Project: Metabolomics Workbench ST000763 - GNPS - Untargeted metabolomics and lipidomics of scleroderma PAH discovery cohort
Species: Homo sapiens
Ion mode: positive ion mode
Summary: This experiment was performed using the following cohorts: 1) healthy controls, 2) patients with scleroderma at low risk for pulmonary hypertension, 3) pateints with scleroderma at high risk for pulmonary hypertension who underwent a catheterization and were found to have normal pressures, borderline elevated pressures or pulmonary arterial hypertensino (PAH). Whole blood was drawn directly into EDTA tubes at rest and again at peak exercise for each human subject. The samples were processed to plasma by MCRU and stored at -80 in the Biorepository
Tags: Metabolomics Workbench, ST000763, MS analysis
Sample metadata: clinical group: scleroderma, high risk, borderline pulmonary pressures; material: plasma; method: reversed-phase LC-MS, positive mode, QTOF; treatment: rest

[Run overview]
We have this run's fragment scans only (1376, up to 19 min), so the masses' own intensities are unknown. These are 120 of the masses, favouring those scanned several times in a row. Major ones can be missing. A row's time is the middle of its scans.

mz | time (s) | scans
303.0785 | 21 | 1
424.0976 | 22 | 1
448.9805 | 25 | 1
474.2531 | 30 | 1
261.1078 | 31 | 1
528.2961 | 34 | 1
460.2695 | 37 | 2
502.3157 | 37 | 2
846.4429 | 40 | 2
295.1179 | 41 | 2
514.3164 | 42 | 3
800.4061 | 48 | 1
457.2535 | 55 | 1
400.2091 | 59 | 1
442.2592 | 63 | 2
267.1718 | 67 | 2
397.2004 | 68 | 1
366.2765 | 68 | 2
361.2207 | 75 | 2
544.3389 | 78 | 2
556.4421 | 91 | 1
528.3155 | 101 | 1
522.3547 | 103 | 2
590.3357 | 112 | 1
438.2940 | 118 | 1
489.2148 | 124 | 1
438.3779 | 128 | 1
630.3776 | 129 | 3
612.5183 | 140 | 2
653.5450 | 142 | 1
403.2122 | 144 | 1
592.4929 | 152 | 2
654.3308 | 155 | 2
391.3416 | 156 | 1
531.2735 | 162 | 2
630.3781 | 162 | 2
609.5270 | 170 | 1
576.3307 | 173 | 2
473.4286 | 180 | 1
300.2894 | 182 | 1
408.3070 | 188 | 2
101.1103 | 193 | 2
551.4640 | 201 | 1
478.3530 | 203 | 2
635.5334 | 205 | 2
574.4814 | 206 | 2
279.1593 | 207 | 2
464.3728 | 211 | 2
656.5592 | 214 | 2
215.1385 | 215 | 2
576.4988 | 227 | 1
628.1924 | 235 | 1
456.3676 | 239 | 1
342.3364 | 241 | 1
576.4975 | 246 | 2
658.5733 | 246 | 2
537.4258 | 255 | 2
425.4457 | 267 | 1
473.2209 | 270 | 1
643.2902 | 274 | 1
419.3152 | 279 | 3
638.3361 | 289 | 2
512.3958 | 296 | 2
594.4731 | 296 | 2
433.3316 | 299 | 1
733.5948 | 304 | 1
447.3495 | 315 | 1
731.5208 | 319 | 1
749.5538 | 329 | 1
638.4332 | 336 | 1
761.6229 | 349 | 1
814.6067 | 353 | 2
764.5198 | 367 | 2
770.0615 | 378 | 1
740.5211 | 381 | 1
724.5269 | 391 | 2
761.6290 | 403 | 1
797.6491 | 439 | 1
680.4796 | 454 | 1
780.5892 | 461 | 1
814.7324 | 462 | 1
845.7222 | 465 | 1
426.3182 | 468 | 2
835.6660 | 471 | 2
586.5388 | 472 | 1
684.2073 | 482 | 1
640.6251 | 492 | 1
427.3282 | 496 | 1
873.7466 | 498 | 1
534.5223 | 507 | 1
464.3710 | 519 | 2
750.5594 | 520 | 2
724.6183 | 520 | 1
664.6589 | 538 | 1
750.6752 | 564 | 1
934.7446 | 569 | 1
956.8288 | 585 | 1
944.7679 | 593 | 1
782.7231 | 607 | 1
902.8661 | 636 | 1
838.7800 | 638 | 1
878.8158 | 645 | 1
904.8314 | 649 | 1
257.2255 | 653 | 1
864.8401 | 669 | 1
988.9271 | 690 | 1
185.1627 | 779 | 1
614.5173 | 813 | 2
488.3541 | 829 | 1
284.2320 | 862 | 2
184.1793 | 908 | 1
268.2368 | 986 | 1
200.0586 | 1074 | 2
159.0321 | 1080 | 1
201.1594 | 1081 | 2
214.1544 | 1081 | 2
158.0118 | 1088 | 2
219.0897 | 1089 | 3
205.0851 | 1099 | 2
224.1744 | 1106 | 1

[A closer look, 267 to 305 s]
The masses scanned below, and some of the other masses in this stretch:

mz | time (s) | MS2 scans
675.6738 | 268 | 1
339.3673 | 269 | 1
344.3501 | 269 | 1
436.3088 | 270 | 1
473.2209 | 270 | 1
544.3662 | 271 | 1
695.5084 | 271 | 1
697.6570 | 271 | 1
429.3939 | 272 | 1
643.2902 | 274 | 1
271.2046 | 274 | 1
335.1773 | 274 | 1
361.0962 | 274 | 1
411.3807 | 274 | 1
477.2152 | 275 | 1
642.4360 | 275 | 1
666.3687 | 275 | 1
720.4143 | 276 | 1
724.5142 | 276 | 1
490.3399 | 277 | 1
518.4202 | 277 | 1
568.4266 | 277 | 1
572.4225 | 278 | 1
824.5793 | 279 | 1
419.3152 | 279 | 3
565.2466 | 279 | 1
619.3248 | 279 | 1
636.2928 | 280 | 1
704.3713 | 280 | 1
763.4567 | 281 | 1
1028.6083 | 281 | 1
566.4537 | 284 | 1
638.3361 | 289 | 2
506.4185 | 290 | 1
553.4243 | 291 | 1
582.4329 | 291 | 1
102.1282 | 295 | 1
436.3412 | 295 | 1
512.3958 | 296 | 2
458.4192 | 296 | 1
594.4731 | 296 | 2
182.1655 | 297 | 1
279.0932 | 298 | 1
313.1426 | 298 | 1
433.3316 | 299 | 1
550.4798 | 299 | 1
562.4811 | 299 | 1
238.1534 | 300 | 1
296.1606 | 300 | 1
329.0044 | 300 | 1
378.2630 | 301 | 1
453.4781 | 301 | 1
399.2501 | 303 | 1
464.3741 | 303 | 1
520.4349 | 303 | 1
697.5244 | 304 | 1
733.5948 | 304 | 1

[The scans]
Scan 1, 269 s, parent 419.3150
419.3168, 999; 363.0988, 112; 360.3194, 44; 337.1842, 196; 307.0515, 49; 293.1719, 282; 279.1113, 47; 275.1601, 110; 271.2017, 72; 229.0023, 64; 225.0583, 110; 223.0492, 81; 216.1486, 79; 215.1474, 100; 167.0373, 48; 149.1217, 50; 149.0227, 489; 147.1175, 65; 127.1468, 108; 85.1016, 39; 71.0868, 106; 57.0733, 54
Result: Ion C26H43O4+, likely [M+H]+ of C26H42O4; structure open.

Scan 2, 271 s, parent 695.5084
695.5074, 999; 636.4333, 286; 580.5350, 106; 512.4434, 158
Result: [M+Na]+ of SM 32:2;O2, C37H73N2O6P.
Peak assignments: 695.5074 C37H73N2NaO6P+ (precursor); 636.4333 C34H64NNaO6P+ (loss of C3H9N)

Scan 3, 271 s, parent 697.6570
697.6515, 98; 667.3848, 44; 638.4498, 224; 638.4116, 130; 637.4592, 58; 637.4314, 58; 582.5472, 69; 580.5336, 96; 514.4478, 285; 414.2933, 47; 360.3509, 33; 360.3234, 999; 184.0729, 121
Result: Ion formula probably C44H86N2NaO2+.
Peak assignments: 697.6515 C44H86N2NaO2+ (precursor); 360.3234 C22H43NNaO+

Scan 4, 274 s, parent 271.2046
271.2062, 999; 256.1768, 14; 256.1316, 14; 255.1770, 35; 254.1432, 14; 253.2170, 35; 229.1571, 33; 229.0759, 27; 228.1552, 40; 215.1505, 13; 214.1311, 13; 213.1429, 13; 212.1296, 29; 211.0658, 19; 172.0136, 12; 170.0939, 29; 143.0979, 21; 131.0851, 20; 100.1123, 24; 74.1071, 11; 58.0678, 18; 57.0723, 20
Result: Mass differences fit C3H6 to 229.1571. Low-mass fragments fit 131.0851 C10H11+. No confident formula. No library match.

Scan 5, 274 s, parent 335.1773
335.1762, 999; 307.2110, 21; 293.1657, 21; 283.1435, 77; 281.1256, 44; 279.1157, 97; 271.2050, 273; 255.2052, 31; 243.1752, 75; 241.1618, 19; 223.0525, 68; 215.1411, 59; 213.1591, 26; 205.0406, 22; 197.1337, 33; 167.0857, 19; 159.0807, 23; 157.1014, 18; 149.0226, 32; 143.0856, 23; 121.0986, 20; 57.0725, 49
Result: Ion formula probably C19H28O3P+. May be an in-source fragment.

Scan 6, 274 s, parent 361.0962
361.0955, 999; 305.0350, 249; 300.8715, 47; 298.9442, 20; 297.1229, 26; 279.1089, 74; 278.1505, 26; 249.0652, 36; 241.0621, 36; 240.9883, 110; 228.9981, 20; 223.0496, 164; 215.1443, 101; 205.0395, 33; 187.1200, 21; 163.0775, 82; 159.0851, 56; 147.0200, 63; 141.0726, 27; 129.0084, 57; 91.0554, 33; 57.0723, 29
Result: Ion formula probably C15H23O6P2+. May be an in-source fragment.

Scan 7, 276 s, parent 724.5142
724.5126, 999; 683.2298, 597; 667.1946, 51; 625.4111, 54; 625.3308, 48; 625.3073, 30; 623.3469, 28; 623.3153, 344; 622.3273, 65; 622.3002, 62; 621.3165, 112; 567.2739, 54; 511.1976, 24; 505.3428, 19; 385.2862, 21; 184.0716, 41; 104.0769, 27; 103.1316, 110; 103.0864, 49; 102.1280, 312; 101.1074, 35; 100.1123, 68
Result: Low-mass fragments fit 103.0864 C4H11N2O+, 102.1280 C6H16N+, 101.1074 C5H13N2+, 100.1123 C6H14N+. No confident formula. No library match.

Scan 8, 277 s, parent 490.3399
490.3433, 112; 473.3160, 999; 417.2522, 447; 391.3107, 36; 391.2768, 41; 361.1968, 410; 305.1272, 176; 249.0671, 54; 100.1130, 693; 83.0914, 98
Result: Ion formula probably C29H49NO3P+.
Peak assignments: 490.3433 C29H49NO3P+ (precursor); 473.3160 C29H46O3P+ (loss of NH3); 249.0671 C13H14O3P+

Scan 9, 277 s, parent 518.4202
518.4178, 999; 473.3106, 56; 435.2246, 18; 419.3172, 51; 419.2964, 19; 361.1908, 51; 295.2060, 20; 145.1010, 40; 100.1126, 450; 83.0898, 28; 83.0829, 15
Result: Low-mass fragments fit 145.1010 C11H13+, 100.1126 C6H14N+. Formula candidates: C32H56NO4+, score 0.48. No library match.

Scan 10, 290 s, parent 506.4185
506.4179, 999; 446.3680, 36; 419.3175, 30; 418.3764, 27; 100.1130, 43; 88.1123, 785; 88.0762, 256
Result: Formula candidates: C31H56NO4+, score 0.71. Under C31H56NO4+: assigned product ions: 100.1130 C6H14N+, 88.1123 C5H14N+, 88.0762 C4H10NO+. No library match.

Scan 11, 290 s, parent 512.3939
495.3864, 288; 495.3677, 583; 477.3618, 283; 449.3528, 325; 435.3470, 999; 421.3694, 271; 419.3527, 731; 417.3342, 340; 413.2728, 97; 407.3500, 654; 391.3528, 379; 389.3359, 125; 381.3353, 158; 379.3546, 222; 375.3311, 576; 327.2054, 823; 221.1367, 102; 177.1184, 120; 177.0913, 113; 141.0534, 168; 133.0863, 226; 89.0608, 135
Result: Ion formula C29H54NO6+; adduct and structure open. A better scan would help confirm this.
Peak assignments: 495.3677 C29H51O6+ (loss of NH3); 449.3528 C27H47NO4+•; 435.3470 C27H47O4+ (loss of C2H7NO2); 421.3694 C27H49O3+ (loss of C2H5NO3); 419.3527 C27H47O3+ (loss of C2H7NO3); 417.3342 C27H45O3+; 407.3500 C26H47O3+; 381.3353 C24H45O3+; 379.3546 C25H47O2+; 327.2054 C17H29NO5+•; 177.0913 C11H13O2+

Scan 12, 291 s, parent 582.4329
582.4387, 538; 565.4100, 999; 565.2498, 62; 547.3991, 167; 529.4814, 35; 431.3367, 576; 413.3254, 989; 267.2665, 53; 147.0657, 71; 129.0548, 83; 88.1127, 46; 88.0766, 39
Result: Ion formula probably C33H60NO7+.
Peak assignments: 582.4387 C33H60NO7+ (precursor); 565.4100 C33H57O7+ (loss of NH3); 547.3991 C33H55O6+ (loss of H2O + NH3); 431.3367 C24H47O6+; 413.3254 C24H45O5+; 267.2665 C18H35O+; 147.0657 C6H11O4+; 129.0548 C6H9O3+

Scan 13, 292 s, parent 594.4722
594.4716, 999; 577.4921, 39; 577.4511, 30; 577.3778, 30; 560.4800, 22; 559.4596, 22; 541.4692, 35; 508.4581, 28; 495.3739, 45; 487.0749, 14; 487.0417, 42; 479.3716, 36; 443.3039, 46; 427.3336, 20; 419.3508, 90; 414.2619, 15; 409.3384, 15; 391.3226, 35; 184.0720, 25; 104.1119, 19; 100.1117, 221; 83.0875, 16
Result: Low-mass fragments fit 100.1117 C6H14N+. Formula candidates: C35H64NO6+, score 0.43. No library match.

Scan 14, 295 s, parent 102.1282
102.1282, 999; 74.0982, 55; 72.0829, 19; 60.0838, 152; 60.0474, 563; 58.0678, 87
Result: Ion formula probably C6H16N+.

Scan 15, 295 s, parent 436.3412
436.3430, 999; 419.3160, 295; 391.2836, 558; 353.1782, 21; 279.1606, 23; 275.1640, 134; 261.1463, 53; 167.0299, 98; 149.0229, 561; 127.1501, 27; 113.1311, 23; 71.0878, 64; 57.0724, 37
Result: [M+NH4]+ of C26H42O4; probably Diisononyl phthalate, CC(C)CCCCCCOC(=O)c1ccccc1C(=O)OCCCCCCC(C)C or a near isomer. Likely class: Benzene and substituted derivatives.
Peak assignments: 436.3430 C26H46NO4+ (precursor); 419.3160 C26H43O4+ (loss of NH3); 391.2836 C24H39O4+ (loss of C2H7N); 279.1606 C16H23O4+; 149.0229 C8H5O3+

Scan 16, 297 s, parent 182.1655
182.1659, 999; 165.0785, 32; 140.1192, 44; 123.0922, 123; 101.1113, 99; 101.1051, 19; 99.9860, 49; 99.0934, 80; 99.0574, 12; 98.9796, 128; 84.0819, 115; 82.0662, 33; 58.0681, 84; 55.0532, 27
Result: Ion formula probably C10H20N3+. A better scan would help confirm this.

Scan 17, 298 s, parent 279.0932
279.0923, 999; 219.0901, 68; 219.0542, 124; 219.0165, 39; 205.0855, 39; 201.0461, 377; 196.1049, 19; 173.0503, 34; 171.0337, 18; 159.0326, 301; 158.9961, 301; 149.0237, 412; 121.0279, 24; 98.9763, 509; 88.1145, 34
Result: Ion formula C18H16OP+; adduct and structure open. Much of the strong signal is not assigned to this ion.

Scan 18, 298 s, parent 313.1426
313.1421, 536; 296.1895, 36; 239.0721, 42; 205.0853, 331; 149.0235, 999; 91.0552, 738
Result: [M+H]+ of C19H20O4; probably Benzyl butyl phthalate, CCCCOC(=O)c1ccccc1C(=O)OCc1ccccc1 or a near isomer. Likely class: Benzene and substituted derivatives.
Peak assignments: 313.1421 C19H21O4+ (precursor); 205.0853 C12H13O3+; 149.0235 C8H5O3+; 91.0552 C7H7+
Ranked candidates for C19H20O4 [M+H]+: Benzyl butyl phthalate, CCCCOC(=O)c1ccccc1C(=O)OCc1ccccc1 0.45; something else 0.55

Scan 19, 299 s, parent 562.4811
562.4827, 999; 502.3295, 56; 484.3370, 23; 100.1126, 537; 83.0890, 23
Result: Low-mass fragments fit 100.1126 C6H14N+. Formula candidates: C35H64NO4+, score 0.33. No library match.

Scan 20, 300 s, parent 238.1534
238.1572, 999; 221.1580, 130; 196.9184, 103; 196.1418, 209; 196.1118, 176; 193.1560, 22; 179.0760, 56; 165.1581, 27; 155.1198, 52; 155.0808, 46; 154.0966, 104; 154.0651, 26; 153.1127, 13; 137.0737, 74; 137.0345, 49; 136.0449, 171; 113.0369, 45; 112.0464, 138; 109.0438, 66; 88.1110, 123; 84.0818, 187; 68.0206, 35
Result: Low-mass fragments fit 84.0818 C5H10N+. Commonly read as 84.0818 (lysine or pipecolate immonium), though other structures fit. No confident formula. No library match.

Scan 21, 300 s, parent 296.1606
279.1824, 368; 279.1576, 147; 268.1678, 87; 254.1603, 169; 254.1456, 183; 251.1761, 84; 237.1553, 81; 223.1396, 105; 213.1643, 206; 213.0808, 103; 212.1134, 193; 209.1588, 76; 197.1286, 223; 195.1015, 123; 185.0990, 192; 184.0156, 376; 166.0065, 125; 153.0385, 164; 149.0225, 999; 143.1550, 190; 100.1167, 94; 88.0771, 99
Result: Low-mass fragments fit 143.1550 C8H19N2+. No confident formula. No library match.

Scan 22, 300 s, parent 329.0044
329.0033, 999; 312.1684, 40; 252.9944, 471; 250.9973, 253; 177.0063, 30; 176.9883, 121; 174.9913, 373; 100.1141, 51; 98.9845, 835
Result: Ion formula probably C9H19Cl3O4P+. The selected precursor is its M+2 isotope peak.

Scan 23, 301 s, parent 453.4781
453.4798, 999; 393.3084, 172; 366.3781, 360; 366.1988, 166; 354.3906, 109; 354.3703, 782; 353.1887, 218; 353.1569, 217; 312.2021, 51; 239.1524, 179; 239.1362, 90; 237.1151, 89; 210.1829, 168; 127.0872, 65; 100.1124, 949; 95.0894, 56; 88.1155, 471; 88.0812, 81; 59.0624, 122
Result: Low-mass fragments fit 127.0872 C6H11N2O+, 100.1124 C6H14N+. No confident formula. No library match.

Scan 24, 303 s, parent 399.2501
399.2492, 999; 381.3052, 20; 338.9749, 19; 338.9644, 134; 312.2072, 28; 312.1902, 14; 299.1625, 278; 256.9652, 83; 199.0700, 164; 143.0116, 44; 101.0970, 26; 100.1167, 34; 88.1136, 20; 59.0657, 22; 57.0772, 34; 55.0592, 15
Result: Tri(butoxyethyl)phosphate, CCCCOCCOP(=O)(OCCOCCCC)OCCOCCCC or a close isomer (C18H39O7P, [M+H]+).

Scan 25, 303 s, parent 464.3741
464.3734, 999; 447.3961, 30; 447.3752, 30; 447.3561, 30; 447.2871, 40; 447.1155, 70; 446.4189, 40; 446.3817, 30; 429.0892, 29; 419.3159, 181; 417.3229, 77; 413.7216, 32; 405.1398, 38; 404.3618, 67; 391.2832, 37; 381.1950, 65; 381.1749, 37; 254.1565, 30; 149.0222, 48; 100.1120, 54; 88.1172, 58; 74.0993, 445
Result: Ion formula probably C28H50NO4+. A better scan would help confirm this.

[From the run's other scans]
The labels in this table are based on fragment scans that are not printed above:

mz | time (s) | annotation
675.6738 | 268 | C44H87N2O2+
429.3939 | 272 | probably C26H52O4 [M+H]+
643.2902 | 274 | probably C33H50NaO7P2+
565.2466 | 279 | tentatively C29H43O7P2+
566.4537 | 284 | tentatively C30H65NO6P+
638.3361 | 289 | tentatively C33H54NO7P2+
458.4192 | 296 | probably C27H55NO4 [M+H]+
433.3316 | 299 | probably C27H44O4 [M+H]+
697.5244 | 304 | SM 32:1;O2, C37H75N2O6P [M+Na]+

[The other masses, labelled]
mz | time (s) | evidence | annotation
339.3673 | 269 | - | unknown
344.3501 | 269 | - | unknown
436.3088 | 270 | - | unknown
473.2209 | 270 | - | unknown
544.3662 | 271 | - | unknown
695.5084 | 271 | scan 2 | SM 32:2;O2, C37H73N2O6P [M+Na]+
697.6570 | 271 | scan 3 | tentatively C44H86N2NaO2+
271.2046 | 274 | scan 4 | unknown
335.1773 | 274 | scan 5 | tentatively C19H28O3P+
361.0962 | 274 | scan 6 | tentatively C15H23O6P2+
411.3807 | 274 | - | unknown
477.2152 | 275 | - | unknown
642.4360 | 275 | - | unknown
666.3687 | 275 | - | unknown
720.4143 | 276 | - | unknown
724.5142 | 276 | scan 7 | unknown
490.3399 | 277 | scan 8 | tentatively C29H49NO3P+
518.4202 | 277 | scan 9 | unknown
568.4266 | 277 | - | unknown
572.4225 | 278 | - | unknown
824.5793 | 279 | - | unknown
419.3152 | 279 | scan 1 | probably C26H42O4 [M+H]+
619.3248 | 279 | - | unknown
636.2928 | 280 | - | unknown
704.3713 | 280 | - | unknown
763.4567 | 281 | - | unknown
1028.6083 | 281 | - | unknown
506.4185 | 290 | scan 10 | unknown
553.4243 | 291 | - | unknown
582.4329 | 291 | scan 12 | tentatively C33H60NO7+
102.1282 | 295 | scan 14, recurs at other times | tentatively C6H16N+ (perhaps background, or a peak's tail)
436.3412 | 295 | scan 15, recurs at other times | likely Diisononyl phthalate or an isomer, C26H42O4 [M+NH4]+, usually a lab contaminant (perhaps background, or a peak's tail)
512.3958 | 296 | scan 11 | probably C29H54NO6+
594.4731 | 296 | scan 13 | unknown
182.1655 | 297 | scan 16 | tentatively C10H20N3+
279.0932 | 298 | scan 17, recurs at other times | probably C18H16OP+ (the spectrum may be mixed) (perhaps background, or a peak's tail)
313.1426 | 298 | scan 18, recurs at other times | likely Benzyl butyl phthalate or an isomer, C19H20O4 [M+H]+, usually a lab contaminant (perhaps background, or a peak's tail)
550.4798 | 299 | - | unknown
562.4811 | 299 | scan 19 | unknown
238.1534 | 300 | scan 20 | unknown
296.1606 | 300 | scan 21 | unknown
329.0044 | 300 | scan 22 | perhaps an isotope peak of C9H19Cl3O4P+
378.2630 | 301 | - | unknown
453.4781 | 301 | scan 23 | unknown
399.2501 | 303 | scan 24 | likely Tri(butoxyethyl)phosphate or an isomer, C18H39O7P [M+H]+, usually a lab contaminant
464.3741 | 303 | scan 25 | tentatively C28H50NO4+
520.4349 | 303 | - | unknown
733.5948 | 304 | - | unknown